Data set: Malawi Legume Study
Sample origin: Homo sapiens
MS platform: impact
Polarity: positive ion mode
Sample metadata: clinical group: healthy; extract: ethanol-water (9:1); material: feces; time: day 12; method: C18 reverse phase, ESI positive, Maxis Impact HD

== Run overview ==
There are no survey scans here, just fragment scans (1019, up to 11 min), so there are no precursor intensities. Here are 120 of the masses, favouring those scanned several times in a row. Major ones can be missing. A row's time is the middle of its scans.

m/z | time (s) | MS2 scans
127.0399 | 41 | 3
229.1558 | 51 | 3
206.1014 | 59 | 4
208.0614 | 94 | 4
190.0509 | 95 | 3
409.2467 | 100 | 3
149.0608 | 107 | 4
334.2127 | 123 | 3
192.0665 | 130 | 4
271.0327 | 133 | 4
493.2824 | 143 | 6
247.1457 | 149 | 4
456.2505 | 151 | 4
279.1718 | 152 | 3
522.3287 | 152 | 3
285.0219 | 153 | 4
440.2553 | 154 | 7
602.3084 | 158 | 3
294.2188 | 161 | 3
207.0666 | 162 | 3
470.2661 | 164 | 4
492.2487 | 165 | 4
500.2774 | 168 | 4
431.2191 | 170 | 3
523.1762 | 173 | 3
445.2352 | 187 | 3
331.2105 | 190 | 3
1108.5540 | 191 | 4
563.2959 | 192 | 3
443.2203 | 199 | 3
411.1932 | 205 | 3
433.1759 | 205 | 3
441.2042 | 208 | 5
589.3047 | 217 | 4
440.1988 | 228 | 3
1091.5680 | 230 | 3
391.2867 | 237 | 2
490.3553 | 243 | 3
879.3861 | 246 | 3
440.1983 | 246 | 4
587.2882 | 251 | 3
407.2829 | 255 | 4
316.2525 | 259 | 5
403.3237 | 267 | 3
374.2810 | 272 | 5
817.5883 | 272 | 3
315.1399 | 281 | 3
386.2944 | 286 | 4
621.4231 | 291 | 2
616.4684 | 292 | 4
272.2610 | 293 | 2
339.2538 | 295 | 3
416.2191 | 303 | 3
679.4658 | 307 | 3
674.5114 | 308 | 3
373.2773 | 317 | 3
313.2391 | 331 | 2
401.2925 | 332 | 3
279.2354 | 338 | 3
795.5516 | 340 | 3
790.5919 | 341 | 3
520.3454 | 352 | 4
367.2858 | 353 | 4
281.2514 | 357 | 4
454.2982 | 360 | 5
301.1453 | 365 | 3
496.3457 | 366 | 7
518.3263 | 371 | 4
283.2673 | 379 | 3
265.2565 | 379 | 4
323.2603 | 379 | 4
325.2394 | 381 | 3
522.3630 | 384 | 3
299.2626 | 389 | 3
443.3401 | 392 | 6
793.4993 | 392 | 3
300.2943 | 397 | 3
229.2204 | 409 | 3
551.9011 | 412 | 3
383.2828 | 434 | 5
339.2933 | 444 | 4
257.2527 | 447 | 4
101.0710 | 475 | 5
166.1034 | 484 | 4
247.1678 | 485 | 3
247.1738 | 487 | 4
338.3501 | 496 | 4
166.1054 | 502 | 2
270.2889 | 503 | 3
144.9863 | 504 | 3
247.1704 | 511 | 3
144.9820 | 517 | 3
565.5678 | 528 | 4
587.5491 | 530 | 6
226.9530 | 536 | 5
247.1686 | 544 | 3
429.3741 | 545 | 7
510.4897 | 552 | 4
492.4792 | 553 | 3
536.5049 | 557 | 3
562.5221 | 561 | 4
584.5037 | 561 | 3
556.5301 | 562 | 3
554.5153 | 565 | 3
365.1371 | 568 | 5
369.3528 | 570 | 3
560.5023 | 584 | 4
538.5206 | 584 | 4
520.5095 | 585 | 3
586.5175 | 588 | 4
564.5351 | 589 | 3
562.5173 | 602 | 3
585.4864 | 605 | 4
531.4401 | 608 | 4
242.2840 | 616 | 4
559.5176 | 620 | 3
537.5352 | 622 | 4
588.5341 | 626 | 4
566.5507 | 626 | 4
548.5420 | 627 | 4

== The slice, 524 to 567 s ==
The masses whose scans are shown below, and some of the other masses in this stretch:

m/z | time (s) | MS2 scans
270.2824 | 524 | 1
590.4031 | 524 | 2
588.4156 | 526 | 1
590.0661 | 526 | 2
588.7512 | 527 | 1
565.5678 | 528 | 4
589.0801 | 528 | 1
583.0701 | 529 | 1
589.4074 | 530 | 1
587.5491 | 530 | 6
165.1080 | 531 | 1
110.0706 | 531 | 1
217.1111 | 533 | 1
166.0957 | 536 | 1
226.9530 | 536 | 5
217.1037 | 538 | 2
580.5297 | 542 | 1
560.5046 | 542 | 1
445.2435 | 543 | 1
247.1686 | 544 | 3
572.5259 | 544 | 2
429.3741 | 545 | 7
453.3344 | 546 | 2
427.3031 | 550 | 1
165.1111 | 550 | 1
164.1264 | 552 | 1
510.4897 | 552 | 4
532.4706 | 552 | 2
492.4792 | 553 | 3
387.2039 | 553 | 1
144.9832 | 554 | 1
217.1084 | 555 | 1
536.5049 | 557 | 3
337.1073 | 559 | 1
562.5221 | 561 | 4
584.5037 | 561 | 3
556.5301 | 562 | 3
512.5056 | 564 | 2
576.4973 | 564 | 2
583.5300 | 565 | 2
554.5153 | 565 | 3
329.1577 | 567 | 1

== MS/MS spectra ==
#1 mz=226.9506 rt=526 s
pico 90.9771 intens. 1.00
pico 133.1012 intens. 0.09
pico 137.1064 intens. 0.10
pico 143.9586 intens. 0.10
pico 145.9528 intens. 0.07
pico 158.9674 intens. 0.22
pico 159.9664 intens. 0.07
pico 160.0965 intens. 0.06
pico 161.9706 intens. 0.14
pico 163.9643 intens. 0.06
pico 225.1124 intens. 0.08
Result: Reads as salt cluster ion. Estimated probability 0.97.

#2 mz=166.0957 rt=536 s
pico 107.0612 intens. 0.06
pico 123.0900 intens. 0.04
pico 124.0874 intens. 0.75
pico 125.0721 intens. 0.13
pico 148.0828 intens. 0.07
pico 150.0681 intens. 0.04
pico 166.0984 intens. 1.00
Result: Formula candidates: C6H13N3NaO+, score 0.10.

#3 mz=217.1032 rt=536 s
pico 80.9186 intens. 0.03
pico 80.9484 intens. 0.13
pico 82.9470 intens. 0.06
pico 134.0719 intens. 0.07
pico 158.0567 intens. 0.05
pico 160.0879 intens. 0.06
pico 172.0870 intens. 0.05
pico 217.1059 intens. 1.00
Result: Reads as inorganic or metal-containing ion. This scan alone may not settle the call. Estimated probability 0.61.

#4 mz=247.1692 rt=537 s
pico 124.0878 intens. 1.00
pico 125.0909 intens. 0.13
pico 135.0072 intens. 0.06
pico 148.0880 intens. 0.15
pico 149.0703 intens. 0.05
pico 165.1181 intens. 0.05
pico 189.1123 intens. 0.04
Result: Ion formula probably C16H23O2+. Estimated probability 0.54.

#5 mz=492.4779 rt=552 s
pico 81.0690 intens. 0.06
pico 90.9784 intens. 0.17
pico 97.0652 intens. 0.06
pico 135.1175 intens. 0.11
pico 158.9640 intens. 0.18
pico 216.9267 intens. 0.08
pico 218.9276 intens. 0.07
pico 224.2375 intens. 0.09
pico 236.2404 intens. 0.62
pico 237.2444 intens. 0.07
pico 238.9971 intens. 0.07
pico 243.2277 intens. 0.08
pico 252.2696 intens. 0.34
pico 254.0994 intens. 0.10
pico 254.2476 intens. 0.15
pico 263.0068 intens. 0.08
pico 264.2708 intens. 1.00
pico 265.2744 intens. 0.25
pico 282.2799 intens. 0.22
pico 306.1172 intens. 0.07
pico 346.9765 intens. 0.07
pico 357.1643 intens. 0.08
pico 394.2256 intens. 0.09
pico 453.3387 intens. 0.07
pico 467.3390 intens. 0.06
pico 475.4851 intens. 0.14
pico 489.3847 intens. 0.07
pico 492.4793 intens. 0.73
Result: The ion is C32H62NO2+. Estimated probability 0.97. Class: Sphingolipids.
Peak assignments:
81.0690 C6H9+
97.0652 C6H9O+
135.1175 C10H15+
224.2375 C15H30N+
252.2696 C17H34N+
254.2476 C16H32NO+
264.2708 C18H34N+
282.2799 C18H36NO+
492.4793 C32H62NO2+ precursor

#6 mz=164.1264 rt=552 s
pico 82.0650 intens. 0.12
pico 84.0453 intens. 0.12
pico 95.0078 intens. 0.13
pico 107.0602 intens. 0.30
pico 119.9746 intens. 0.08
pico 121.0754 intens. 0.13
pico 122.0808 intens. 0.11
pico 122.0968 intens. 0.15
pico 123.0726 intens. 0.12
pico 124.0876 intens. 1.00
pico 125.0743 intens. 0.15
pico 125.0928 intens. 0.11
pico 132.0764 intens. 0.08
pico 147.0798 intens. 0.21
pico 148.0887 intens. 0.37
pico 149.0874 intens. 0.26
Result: Low-mass fragments fit 122.0808 C4H12NO3+.

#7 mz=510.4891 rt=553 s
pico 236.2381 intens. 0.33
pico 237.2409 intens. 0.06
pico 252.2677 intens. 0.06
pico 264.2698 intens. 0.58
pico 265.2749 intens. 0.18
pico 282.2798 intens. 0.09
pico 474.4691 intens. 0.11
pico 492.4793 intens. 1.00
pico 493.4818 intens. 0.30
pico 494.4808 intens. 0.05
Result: Fragments are those of a ceramide. Mass fits Cer 32:1;O2, C32H63NO3, as [M+H]+. Sum composition; the individual chains are not resolved.
Peak assignments:
236.2381 C16H30N+
252.2677 C17H34N+
264.2698 C18H34N+
282.2798 C18H36NO+
474.4691 C32H60NO+ (2 H2O lost)
492.4793 C32H62NO2+ (H2O lost)

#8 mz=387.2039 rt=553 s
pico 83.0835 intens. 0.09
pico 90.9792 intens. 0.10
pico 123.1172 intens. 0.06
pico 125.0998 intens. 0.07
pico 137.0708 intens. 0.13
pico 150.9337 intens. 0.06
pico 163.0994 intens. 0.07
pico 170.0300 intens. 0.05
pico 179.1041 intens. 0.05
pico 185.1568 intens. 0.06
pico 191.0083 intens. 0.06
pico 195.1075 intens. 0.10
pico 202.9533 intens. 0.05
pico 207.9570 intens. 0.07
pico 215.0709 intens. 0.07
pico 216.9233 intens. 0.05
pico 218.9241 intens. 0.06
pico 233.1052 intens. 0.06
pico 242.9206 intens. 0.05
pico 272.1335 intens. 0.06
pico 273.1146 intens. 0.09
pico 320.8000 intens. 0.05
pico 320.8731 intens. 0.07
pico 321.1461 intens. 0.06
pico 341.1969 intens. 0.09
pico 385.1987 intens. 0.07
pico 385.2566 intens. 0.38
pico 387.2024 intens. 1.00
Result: Losses from the precursor: CH2O2 to 341.1969. Low-mass fragments fit 123.1172 C9H15+.

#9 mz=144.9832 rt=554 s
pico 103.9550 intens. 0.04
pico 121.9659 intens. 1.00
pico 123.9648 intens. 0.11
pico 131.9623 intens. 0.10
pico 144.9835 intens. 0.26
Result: Ion formula probably C5H2N2NaS+. This scan alone may not settle the call. Some main peaks are unassigned, so the spectrum may be mixed.

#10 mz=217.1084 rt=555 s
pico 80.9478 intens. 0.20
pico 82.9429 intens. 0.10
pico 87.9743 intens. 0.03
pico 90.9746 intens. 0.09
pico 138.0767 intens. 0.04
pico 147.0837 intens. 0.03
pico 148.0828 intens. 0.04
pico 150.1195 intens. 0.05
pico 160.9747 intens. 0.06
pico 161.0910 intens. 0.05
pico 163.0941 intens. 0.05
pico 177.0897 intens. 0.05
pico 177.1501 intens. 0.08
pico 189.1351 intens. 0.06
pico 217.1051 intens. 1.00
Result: Reads as inorganic or metal-containing ion. This scan alone may not settle the call. Estimated probability 0.75.

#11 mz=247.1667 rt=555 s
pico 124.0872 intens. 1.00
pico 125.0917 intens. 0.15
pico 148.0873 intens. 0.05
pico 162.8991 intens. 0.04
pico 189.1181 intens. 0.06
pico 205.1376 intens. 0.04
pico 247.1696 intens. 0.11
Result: Ion formula probably C12H19N6+. This scan alone may not settle the call. Estimated probability 0.84.
Peak assignments:
124.0872 C6H10N3+ (C6H9N3 lost)
148.0873 C8H10N3+ (C4H9N3 lost)
247.1696 C12H19N6+ precursor

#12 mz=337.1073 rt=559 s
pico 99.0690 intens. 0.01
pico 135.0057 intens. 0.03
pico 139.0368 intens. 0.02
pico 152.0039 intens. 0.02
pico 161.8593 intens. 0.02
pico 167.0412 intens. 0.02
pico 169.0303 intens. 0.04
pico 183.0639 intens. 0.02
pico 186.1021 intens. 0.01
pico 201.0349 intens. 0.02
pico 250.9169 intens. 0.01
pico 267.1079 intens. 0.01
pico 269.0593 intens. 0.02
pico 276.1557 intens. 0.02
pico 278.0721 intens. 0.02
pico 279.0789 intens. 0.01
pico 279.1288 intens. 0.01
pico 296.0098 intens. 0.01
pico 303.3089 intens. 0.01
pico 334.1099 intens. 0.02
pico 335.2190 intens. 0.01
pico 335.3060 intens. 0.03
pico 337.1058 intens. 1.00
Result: Ion formula probably C20H17O5+. This scan alone may not settle the call.

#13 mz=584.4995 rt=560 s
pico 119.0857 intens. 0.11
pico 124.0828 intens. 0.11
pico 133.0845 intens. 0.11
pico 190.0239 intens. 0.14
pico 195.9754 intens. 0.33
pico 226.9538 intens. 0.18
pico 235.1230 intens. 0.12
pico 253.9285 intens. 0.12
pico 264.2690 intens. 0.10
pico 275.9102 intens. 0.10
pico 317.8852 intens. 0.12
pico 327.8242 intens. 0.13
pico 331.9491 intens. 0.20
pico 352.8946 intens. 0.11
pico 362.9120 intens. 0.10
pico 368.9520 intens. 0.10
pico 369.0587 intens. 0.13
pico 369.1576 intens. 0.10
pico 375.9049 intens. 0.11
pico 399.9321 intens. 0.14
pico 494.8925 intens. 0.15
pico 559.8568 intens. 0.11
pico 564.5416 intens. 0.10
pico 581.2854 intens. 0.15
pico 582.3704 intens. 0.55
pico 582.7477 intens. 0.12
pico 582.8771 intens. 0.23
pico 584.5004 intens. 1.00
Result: The ion is C36H67NNaO3+. Another ion of the same compound would help confirm this. Some main peaks are unassigned, so the spectrum may be mixed.

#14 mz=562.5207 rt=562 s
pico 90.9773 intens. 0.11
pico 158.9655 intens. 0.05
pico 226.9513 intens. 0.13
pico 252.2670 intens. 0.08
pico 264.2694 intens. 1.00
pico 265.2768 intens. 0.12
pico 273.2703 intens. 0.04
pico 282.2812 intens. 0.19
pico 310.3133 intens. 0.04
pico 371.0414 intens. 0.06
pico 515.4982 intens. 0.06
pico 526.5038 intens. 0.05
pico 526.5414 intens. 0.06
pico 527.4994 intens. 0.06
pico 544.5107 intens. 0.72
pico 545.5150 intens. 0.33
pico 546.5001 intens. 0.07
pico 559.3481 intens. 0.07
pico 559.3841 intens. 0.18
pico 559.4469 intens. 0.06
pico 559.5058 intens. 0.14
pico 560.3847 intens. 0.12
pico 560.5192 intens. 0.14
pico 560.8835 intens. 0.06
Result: Lipid: Cer 18:1;O2/18:2 (C36H67NO3, [M+H]+).
Peak assignments:
252.2670 C17H34N+
264.2694 C18H34N+
282.2812 C18H36NO+
544.5107 C36H66NO2+ (H2O lost)

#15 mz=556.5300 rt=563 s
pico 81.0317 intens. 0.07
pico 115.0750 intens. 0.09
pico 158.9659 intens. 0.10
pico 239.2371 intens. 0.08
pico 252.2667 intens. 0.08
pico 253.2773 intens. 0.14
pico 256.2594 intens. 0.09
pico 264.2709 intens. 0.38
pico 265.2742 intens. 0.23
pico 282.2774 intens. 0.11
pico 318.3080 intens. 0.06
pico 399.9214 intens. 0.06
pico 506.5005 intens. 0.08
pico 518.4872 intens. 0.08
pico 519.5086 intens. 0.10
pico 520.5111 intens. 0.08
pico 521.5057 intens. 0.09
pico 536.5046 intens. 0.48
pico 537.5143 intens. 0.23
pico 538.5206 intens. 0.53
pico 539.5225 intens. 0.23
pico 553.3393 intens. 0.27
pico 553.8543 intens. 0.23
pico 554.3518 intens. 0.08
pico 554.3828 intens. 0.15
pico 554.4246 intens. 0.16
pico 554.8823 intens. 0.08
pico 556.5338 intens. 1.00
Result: Tentatively the lipid Cer 34:0;O3 (C34H69NO4, [M+H]+).

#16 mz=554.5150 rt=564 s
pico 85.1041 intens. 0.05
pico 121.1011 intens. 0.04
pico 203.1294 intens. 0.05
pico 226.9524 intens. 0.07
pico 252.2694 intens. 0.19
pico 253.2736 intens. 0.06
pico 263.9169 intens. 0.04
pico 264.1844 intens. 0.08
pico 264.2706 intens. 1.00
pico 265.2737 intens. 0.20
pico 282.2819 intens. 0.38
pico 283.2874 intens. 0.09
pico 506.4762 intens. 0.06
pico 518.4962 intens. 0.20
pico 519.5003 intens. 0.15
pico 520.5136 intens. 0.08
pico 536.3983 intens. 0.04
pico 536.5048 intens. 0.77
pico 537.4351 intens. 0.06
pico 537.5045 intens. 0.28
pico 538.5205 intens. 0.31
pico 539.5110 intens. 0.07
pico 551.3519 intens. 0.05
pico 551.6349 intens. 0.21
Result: Ion C34H68NO4+, likely [M+H]+ of C34H67NO4; structure open. Estimated probability 0.95.
Peak assignments:
121.1011 C9H13+
203.1294 C10H19O4+
252.2694 C17H34N+
264.2706 C18H34N+
518.4962 C34H64NO2+ (2 H2O lost)
536.5048 C34H66NO3+ (H2O lost)

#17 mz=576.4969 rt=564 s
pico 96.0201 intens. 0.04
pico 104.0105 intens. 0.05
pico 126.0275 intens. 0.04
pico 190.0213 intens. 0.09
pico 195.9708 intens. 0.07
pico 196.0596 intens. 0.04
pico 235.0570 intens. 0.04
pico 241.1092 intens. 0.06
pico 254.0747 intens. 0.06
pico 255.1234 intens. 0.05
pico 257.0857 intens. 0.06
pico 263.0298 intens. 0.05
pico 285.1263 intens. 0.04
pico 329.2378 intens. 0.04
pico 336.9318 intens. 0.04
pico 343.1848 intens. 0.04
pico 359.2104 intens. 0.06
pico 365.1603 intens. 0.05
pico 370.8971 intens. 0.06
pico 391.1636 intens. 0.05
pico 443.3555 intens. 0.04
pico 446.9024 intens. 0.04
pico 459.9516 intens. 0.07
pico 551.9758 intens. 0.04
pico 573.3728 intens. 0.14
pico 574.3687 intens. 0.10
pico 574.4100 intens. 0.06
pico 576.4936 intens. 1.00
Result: Elutes with scan 16, and together they fit one molecule, C34H67NO4, as [M+H]+ there and [M+Na]+ here. The ion is then C34H67NNaO4+.

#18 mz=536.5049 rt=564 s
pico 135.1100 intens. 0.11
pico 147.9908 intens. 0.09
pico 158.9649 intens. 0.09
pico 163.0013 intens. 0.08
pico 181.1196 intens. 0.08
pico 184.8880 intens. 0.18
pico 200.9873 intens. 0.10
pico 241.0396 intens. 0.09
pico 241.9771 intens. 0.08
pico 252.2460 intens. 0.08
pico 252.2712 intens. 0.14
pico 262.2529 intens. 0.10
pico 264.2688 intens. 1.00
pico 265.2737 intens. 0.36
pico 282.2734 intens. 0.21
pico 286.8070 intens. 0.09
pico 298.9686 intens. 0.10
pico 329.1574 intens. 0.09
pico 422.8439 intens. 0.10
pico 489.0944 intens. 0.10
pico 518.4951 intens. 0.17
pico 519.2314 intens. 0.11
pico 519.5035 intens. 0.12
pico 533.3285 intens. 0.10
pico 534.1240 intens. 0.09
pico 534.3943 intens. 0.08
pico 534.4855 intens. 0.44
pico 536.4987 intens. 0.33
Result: Likely the lipid Cer 34:2;O2 (C34H65NO3, [M+H]+).

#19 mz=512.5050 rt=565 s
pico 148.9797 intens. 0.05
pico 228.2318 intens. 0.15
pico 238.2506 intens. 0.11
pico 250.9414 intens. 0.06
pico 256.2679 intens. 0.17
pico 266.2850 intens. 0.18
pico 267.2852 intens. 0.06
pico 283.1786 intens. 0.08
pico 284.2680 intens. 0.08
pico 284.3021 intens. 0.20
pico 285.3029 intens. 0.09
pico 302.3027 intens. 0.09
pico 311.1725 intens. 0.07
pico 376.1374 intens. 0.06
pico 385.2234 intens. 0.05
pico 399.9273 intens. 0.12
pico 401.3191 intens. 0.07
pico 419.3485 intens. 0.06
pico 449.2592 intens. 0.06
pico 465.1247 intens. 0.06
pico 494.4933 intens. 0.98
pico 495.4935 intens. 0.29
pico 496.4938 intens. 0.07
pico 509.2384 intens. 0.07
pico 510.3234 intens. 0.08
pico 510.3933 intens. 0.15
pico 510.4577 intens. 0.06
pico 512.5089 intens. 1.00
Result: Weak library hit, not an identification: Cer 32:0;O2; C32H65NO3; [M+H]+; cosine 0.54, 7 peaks. Formula candidates: C32H66NO3+, score 0.78. Top candidate: [M+H]+ of C32H65NO3. Assuming C32H66NO3+: fragments: 494.4933 C32H64NO2+, 266.2850 C18H36N+, 228.2318 C14H30NO+. Losses from the precursor: H2O to 494.4933.

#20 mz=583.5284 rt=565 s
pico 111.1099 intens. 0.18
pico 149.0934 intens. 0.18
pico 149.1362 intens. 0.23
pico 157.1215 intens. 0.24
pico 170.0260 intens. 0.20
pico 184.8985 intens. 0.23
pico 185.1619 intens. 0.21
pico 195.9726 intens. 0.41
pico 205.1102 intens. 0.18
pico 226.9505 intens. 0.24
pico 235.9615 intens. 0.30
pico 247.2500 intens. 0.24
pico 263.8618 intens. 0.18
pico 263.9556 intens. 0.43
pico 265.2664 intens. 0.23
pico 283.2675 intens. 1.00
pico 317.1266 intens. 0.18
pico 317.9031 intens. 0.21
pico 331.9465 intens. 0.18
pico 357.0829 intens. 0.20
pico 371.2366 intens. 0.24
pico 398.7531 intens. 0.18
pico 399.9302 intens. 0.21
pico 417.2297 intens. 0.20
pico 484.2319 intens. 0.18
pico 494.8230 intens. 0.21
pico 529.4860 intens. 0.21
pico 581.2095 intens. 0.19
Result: The ion is C36H71O5+. This scan alone may not settle the call. Some main peaks are unassigned, so the spectrum may be mixed.

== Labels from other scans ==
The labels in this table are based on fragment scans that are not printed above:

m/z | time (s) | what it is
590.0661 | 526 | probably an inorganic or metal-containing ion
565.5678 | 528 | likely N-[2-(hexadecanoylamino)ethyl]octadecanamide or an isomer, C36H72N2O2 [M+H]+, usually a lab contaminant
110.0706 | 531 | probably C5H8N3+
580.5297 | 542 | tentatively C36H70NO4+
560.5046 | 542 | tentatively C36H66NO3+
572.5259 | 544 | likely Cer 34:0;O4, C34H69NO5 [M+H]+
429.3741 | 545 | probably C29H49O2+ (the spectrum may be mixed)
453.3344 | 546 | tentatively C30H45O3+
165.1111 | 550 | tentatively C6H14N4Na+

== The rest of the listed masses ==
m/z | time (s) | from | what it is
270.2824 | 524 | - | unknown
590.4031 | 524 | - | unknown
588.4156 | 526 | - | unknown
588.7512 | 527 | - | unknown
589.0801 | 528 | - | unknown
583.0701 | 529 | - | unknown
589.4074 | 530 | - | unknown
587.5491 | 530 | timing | probably [M+Na]+ of the molecule that gives 565.5678 (likely N-[2-(hexadecanoylamino)ethyl]octadecanamide or an isomer), usually a lab contaminant
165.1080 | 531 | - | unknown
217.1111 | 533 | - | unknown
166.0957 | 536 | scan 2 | unknown
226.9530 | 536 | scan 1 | probably a salt cluster ion
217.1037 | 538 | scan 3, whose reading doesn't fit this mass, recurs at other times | unknown (perhaps background, or a peak's tail)
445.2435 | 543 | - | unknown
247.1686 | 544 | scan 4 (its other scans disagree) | tentatively C16H23O2+
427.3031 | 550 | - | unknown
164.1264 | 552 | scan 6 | unknown
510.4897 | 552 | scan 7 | Cer 32:1;O2, C32H63NO3 [M+H]+
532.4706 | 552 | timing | probably [M+Na]+ of the molecule that gives 510.4897 (Cer 32:1;O2)
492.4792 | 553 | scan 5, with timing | probably [M+H-H2O]+ of the molecule that gives 510.4897 (Cer 32:1;O2)
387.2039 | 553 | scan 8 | unknown
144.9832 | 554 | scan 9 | tentatively C5H2N2NaS+ (the spectrum may be mixed)
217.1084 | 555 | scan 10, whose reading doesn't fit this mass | unknown
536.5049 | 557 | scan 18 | likely Cer 34:2;O2, C34H65NO3 [M+H]+
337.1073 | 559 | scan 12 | tentatively C20H17O5+
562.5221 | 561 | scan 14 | Cer 18:1;O2/18:2, C36H67NO3 [M+H]+
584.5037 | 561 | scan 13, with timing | probably [M+Na]+ of the molecule that gives 562.5221 (Cer 18:1;O2/18:2)
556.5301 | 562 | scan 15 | tentatively Cer 34:0;O3, C34H69NO4 [M+H]+
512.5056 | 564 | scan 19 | unknown
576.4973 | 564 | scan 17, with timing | probably [M+Na]+ of the molecule that gives 554.5153 (C34H67NO4)
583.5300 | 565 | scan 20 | probably C36H71O5+ (the spectrum may be mixed)
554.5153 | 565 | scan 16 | probably C34H67NO4 [M+H]+
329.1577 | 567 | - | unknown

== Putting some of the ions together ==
- At 528 s, 2 masses probably come from one molecule, likely N-[2-(hexadecanoylamino)ethyl]octadecanamide or an isomer (C36H72N2O2), usually a lab contaminant: 565.5678 [M+H]+ and 587.5491 [M+Na]+.
- At 552 s, 3 masses probably come from one molecule, Cer 32:1;O2 (C32H63NO3): 510.4897 [M+H]+, 532.4706 [M+Na]+ and 492.4792 [M+H-H2O]+.
- At 561 s, 2 masses probably come from one molecule, Cer 18:1;O2/18:2 (C36H67NO3): 562.5221 [M+H]+ and 584.5037 [M+Na]+.
- At 565 s, 2 masses probably come from one molecule, C34H67NO4: 554.5153 [M+H]+ and 576.4973 [M+Na]+.